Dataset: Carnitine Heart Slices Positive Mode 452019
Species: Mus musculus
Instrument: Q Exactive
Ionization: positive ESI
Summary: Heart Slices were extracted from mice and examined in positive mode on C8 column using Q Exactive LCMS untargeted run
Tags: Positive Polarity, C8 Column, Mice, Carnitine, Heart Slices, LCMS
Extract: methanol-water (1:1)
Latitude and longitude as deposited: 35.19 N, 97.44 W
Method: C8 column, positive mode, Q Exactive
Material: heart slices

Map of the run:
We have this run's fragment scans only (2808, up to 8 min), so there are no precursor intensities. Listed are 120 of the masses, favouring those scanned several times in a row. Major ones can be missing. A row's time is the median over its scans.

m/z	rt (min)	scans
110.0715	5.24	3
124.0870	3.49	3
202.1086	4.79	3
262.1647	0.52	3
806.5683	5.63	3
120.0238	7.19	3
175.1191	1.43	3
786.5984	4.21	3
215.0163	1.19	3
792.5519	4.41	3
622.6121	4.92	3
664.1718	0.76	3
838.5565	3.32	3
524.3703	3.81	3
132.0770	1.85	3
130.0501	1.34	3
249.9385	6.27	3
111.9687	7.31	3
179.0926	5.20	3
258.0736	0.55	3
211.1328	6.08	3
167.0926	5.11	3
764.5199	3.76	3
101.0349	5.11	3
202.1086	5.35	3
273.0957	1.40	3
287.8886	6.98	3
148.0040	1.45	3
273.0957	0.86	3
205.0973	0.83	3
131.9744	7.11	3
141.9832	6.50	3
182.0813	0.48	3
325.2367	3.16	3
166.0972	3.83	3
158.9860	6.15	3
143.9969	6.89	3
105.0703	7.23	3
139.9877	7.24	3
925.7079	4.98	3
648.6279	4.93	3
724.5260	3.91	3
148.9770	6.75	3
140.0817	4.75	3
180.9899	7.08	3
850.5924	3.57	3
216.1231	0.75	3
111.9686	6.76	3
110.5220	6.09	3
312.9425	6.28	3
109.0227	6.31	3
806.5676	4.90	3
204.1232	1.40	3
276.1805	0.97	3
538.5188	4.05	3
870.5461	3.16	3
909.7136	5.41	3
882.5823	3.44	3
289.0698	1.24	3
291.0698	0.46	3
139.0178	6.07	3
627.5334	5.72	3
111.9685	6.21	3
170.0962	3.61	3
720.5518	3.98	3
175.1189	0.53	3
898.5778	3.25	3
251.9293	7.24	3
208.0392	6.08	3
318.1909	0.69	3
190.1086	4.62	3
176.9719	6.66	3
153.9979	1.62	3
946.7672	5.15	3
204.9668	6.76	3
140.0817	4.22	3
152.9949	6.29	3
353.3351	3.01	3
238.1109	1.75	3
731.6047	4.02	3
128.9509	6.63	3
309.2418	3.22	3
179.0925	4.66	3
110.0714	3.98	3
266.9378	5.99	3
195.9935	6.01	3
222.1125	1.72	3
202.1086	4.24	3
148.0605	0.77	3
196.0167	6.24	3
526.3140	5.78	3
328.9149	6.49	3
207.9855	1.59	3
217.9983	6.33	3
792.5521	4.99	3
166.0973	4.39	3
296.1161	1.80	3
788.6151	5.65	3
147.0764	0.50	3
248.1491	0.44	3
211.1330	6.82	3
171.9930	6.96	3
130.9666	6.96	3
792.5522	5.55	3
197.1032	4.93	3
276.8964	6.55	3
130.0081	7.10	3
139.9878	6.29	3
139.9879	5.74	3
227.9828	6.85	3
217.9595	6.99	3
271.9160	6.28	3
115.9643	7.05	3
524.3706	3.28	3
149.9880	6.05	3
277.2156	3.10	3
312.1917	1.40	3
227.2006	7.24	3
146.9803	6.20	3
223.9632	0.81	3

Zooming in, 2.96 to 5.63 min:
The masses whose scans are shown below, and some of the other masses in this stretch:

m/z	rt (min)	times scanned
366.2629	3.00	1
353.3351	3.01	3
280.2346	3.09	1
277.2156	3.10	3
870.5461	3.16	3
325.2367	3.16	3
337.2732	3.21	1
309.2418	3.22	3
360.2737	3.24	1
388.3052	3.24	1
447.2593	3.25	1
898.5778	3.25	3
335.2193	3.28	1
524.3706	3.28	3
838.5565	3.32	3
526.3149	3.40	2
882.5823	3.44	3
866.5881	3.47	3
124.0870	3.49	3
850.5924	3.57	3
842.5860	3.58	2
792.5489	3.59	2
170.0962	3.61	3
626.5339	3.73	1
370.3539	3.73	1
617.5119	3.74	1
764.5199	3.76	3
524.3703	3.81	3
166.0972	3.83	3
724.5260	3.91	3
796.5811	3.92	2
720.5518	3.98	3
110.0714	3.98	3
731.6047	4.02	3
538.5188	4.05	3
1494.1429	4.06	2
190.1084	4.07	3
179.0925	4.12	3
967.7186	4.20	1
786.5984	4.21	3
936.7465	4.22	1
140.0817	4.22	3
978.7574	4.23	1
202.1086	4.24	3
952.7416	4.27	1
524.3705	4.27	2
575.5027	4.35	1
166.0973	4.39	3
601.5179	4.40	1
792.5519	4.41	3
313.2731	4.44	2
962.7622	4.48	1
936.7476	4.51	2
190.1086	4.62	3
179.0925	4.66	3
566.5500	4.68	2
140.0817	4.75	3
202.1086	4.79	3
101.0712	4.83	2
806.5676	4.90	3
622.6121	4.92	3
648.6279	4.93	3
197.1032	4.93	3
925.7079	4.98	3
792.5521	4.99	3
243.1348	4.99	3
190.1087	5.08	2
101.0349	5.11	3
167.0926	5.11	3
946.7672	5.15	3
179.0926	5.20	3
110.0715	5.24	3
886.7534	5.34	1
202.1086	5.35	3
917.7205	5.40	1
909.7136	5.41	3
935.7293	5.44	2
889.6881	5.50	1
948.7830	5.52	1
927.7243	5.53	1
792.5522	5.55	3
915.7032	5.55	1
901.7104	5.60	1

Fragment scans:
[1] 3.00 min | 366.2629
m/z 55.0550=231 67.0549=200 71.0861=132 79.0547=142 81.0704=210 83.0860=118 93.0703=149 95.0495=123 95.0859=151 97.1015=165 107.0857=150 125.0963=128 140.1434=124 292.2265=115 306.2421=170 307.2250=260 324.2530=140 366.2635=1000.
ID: Assigned ions: 81.0704 C6H9+, 67.0549 C5H7+, 55.0550 C4H7+. Ion formula C21H36NO4+; adduct and structure open.

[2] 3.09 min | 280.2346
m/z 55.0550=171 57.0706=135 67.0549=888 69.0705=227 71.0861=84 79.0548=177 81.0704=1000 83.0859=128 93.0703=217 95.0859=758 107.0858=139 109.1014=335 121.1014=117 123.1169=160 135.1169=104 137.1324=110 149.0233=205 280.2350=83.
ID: Ion formula C18H31O2+; adduct and structure open. Likely class: Fatty Acyls. The selected precursor is its M+1 isotope peak.

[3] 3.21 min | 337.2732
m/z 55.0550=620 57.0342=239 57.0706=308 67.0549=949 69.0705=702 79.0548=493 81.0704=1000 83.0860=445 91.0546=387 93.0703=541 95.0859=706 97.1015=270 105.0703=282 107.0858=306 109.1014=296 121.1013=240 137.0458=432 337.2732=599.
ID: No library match. No formula scored well. Small ions: 95.0859 C7H11+, 81.0704 C6H9+, 69.0705 C5H9+, 67.0549 C5H7+, 55.0550 C4H7+.

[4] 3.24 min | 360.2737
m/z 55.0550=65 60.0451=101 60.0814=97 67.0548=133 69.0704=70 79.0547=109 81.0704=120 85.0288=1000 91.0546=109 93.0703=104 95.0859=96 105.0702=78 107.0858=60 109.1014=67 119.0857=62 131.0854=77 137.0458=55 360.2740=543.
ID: Fragments: 91.0546 C7H7+, 85.0288 C4H5O2+, 81.0704 C6H9+, 67.0548 C5H7+. Fragments are those of a acylcarnitine. Mass fits CAR 12:0;O, C19H37NO5, as [M+H]+.

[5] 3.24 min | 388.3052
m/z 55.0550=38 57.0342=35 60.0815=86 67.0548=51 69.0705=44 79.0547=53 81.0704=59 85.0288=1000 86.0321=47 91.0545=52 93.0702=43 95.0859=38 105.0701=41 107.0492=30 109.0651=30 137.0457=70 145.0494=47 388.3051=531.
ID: Assigned product ions: 137.0457 C4H9O5+, 85.0288 C4H5O2+, 60.0815 C3H10N+. Level 3: CAR 14:0;O | C21H41NO5 | [M+H]+.

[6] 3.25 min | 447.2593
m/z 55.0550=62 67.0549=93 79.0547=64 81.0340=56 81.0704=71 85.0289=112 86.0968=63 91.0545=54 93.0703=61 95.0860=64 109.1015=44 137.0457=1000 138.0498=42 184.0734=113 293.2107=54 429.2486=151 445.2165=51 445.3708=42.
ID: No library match. Formula candidates: C23H35N4O5+, score 0.33. Small ions: 95.0860 C7H11+, 85.0289 C4H5O2+, 81.0704 C6H9+, 79.0547 C6H7+, 67.0549 C5H7+.

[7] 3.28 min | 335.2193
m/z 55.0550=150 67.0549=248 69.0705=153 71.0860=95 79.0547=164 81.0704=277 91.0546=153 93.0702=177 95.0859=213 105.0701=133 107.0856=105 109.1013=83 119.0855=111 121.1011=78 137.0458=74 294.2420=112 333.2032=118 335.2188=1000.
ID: Fragments: 95.0859 C7H11+, 81.0704 C6H9+, 67.0549 C5H7+. C18H32NaO4+; most likely C18H32O4 as [M+Na]+. No structure assigned.

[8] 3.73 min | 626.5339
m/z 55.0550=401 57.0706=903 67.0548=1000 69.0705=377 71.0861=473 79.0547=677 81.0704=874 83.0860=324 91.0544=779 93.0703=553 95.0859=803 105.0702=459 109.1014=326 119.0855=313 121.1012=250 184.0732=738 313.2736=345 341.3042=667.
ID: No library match. Formula candidates: C37H72NO6+, score 0.85. Assuming C37H72NO6+: fragments: 67.0548 C5H7+, 57.0706 C4H9+.

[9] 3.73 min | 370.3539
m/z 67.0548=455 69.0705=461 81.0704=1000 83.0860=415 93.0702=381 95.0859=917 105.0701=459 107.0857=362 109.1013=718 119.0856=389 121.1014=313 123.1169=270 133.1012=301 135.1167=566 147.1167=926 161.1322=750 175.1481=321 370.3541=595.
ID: Ion formula C27H45+; adduct and structure open. Likely class: Steroids and steroid derivatives. The selected precursor is its M+1 isotope peak.

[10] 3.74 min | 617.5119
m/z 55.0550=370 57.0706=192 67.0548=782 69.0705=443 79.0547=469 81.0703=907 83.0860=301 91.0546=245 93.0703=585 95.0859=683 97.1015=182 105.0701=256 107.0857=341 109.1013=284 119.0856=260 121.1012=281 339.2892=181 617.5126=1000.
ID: Peaks explained: 81.0703 C6H9+, 67.0548 C5H7+. Tentative composition C39H69O5+.

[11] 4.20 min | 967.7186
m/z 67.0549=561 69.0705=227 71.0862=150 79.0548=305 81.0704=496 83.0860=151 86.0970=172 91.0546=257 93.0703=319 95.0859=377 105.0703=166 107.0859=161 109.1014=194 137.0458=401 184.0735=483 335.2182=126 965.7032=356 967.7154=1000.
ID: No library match. No formula scored well. Small ions: 95.0859 C7H11+, 93.0703 C7H9+, 81.0704 C6H9+, 79.0548 C6H7+, 67.0549 C5H7+.

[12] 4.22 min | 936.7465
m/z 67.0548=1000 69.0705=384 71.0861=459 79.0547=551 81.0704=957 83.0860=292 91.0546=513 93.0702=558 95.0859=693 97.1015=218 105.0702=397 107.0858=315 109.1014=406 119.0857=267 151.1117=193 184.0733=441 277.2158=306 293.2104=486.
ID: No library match. No formula scored well. Small ions: 95.0859 C7H11+, 93.0702 C7H9+, 81.0704 C6H9+, 79.0547 C6H7+, 67.0548 C5H7+.

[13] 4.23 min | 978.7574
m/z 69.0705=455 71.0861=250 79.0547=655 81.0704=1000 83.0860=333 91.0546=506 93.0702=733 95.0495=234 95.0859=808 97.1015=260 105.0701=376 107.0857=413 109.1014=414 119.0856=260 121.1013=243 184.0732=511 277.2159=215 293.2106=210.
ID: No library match. No formula scored well. Small ions: 95.0859 C7H11+, 93.0702 C7H9+, 91.0546 C7H7+, 81.0704 C6H9+, 79.0547 C6H7+. Possible markers: 91.0546 (benzyl or tropylium).

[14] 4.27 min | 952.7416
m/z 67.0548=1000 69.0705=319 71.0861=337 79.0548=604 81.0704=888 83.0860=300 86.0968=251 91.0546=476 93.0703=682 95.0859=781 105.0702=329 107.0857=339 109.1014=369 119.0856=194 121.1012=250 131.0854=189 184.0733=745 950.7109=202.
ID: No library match. No formula scored well. Small ions: 95.0859 C7H11+, 93.0703 C7H9+, 81.0704 C6H9+, 79.0548 C6H7+, 67.0548 C5H7+.

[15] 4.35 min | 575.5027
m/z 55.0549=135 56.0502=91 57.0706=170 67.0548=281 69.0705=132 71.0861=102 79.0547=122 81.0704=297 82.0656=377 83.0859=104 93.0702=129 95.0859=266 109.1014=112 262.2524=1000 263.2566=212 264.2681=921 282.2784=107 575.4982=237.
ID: Tentative composition C37H67O4+. The call may need more than this one scan. Some main peaks are unassigned, so the spectrum may be mixed.

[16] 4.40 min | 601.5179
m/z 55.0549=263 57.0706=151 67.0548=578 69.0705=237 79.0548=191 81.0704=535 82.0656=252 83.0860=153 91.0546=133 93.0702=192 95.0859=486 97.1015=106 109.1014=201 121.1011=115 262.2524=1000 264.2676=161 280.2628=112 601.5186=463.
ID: Tentative composition C39H69O4+. Another ion of the same compound would help confirm this.

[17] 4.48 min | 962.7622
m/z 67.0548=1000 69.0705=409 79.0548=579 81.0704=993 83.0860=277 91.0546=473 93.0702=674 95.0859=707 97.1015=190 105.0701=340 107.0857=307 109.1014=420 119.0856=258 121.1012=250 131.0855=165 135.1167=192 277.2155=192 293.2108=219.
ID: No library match. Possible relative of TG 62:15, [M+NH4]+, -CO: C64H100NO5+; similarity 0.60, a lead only. No formula scored well. Small ions: 95.0859 C7H11+, 93.0702 C7H9+, 81.0704 C6H9+, 79.0548 C6H7+, 67.0548 C5H7+.

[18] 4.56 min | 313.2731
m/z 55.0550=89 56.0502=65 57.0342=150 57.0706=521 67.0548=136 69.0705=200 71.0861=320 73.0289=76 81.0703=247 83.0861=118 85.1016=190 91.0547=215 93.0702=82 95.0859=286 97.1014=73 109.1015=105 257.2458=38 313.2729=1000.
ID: Peaks explained: 95.0859 C7H11+, 71.0861 C5H11+, 57.0706 C4H9+. Likely the lipid MG 16:0 (C19H38O4, [M+H-H2O]+).

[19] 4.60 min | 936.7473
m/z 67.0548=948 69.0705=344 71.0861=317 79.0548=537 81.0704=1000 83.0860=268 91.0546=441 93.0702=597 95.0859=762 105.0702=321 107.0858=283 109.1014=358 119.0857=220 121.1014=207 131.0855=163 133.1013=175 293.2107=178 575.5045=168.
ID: Fragments: 95.0859 C7H11+, 93.0702 C7H9+, 91.0546 C7H7+, 81.0704 C6H9+, 79.0548 C6H7+, 67.0548 C5H7+. Tentative composition C55H102NO10+.

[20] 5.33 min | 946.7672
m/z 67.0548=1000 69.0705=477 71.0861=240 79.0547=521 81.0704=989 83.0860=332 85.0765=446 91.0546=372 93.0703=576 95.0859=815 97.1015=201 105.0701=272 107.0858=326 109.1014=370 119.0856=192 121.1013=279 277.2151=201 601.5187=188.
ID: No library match. No formula scored well. Small ions: 95.0859 C7H11+, 93.0703 C7H9+, 81.0704 C6H9+, 79.0547 C6H7+, 67.0548 C5H7+.

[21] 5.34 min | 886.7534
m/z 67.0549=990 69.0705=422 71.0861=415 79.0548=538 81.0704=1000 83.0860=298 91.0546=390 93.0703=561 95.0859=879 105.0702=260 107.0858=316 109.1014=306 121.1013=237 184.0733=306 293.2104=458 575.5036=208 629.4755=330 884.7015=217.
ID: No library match. No formula scored well. Small ions: 95.0859 C7H11+, 93.0703 C7H9+, 81.0704 C6H9+, 79.0548 C6H7+, 67.0549 C5H7+.

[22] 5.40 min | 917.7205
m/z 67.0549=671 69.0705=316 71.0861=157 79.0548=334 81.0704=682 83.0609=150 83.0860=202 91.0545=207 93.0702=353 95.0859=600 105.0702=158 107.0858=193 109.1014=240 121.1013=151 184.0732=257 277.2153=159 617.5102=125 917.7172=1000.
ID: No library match. No formula scored well. Small ions: 95.0859 C7H11+, 93.0702 C7H9+, 81.0704 C6H9+, 79.0548 C6H7+, 67.0549 C5H7+.

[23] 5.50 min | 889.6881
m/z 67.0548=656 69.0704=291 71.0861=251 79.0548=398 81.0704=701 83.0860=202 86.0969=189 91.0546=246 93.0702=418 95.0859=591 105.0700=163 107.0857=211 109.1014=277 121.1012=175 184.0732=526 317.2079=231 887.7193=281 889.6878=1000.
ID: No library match. No formula scored well. Small ions: 95.0859 C7H11+, 93.0702 C7H9+, 81.0704 C6H9+, 79.0548 C6H7+, 67.0548 C5H7+.

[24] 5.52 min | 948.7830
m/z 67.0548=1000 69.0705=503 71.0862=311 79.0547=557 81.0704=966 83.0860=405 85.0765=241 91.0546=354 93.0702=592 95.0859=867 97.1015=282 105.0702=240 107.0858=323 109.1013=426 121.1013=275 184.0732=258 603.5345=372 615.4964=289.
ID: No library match. No formula scored well. Small ions: 95.0859 C7H11+, 93.0702 C7H9+, 81.0704 C6H9+, 79.0547 C6H7+, 67.0548 C5H7+.

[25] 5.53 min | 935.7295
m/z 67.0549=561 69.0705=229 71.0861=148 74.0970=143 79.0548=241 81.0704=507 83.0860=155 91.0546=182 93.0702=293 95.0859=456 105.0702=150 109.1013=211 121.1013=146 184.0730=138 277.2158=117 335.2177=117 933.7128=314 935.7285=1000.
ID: Peaks explained: 95.0859 C7H11+, 93.0702 C7H9+, 81.0704 C6H9+, 79.0548 C6H7+, 69.0705 C5H9+, 67.0549 C5H7+. Tentative composition C57H100NaO8+.

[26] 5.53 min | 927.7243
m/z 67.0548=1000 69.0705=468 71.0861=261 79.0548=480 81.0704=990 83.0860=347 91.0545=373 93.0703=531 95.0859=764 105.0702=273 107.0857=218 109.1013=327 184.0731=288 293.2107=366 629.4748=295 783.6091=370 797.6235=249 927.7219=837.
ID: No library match. No formula scored well. Small ions: 95.0859 C7H11+, 93.0703 C7H9+, 81.0704 C6H9+, 79.0548 C6H7+, 67.0548 C5H7+.

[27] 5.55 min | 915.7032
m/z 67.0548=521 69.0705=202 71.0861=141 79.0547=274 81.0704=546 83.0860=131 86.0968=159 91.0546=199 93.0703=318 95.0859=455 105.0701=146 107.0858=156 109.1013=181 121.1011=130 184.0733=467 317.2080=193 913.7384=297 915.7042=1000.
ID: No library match. No formula scored well. Small ions: 95.0859 C7H11+, 93.0703 C7H9+, 81.0704 C6H9+, 79.0547 C6H7+, 67.0548 C5H7+.

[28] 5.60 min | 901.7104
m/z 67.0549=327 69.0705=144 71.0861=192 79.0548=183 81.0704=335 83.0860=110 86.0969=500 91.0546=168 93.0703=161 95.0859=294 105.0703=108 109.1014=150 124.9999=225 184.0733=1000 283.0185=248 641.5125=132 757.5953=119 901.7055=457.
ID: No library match. No formula scored well. Small ions: 95.0859 C7H11+, 86.0969 C5H12N+, 81.0704 C6H9+, 71.0861 C5H11+, 67.0549 C5H7+.

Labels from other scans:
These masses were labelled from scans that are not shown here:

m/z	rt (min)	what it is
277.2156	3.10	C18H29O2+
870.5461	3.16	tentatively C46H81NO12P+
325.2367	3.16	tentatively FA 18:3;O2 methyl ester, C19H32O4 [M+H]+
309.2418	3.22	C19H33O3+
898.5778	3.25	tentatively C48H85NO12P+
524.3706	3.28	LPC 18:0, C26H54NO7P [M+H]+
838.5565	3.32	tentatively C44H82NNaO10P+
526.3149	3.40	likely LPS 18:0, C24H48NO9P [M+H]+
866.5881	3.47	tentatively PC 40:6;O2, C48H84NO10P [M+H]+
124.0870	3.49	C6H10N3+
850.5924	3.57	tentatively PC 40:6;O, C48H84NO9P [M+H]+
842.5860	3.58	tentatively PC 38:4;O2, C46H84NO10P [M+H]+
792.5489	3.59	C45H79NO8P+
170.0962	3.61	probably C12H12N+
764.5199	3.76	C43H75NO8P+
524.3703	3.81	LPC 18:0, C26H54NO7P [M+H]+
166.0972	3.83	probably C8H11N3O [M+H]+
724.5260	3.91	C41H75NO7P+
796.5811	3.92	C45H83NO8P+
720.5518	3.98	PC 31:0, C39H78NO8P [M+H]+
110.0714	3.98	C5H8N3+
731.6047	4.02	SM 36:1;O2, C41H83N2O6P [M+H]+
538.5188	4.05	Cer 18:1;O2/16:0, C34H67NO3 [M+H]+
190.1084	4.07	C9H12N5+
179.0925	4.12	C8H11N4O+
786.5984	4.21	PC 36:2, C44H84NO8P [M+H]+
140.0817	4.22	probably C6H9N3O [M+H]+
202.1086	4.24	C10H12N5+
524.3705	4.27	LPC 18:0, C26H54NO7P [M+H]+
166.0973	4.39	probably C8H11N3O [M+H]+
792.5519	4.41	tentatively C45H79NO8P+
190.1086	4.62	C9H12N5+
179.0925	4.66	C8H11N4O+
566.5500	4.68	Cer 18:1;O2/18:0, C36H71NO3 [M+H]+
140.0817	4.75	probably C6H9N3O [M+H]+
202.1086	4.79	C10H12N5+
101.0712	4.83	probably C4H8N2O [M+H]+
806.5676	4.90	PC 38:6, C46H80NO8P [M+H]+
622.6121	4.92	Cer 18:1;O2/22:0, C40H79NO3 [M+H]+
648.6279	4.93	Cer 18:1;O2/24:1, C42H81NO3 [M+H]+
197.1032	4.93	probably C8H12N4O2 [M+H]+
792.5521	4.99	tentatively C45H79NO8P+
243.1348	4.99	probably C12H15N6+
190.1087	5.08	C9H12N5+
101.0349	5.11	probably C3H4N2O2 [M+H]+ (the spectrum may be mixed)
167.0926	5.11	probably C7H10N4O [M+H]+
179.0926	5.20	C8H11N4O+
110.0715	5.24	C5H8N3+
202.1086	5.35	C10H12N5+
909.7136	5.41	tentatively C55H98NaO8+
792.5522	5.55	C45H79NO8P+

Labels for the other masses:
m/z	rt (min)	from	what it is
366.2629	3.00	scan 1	C21H36NO4+
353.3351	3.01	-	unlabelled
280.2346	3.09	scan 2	perhaps an isotope peak of C18H31O2+
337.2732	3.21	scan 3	unlabelled
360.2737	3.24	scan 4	CAR 12:0;O, C19H37NO5 [M+H]+
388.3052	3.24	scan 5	CAR 14:0;O, C21H41NO5 [M+H]+
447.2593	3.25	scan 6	unlabelled
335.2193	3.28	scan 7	probably C18H32O4 [M+Na]+
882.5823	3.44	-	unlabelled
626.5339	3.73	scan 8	unlabelled
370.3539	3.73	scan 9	perhaps an isotope peak of C27H45+
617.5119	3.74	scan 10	tentatively C39H69O5+
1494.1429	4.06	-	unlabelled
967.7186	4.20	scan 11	unlabelled
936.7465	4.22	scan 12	unlabelled
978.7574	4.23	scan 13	unlabelled
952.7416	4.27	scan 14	unlabelled
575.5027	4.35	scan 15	tentatively C37H67O4+ (the spectrum may be mixed)
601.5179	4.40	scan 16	tentatively C39H69O4+
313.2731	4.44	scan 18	likely MG 16:0, C19H38O4 [M+H-H2O]+
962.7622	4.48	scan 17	unlabelled
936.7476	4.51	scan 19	tentatively C55H102NO10+
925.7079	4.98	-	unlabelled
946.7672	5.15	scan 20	unlabelled
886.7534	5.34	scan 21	unlabelled
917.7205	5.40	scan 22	unlabelled
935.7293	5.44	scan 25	tentatively C57H100NaO8+
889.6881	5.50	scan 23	unlabelled
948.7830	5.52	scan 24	unlabelled
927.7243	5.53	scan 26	unlabelled
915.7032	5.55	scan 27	unlabelled
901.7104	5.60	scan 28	unlabelled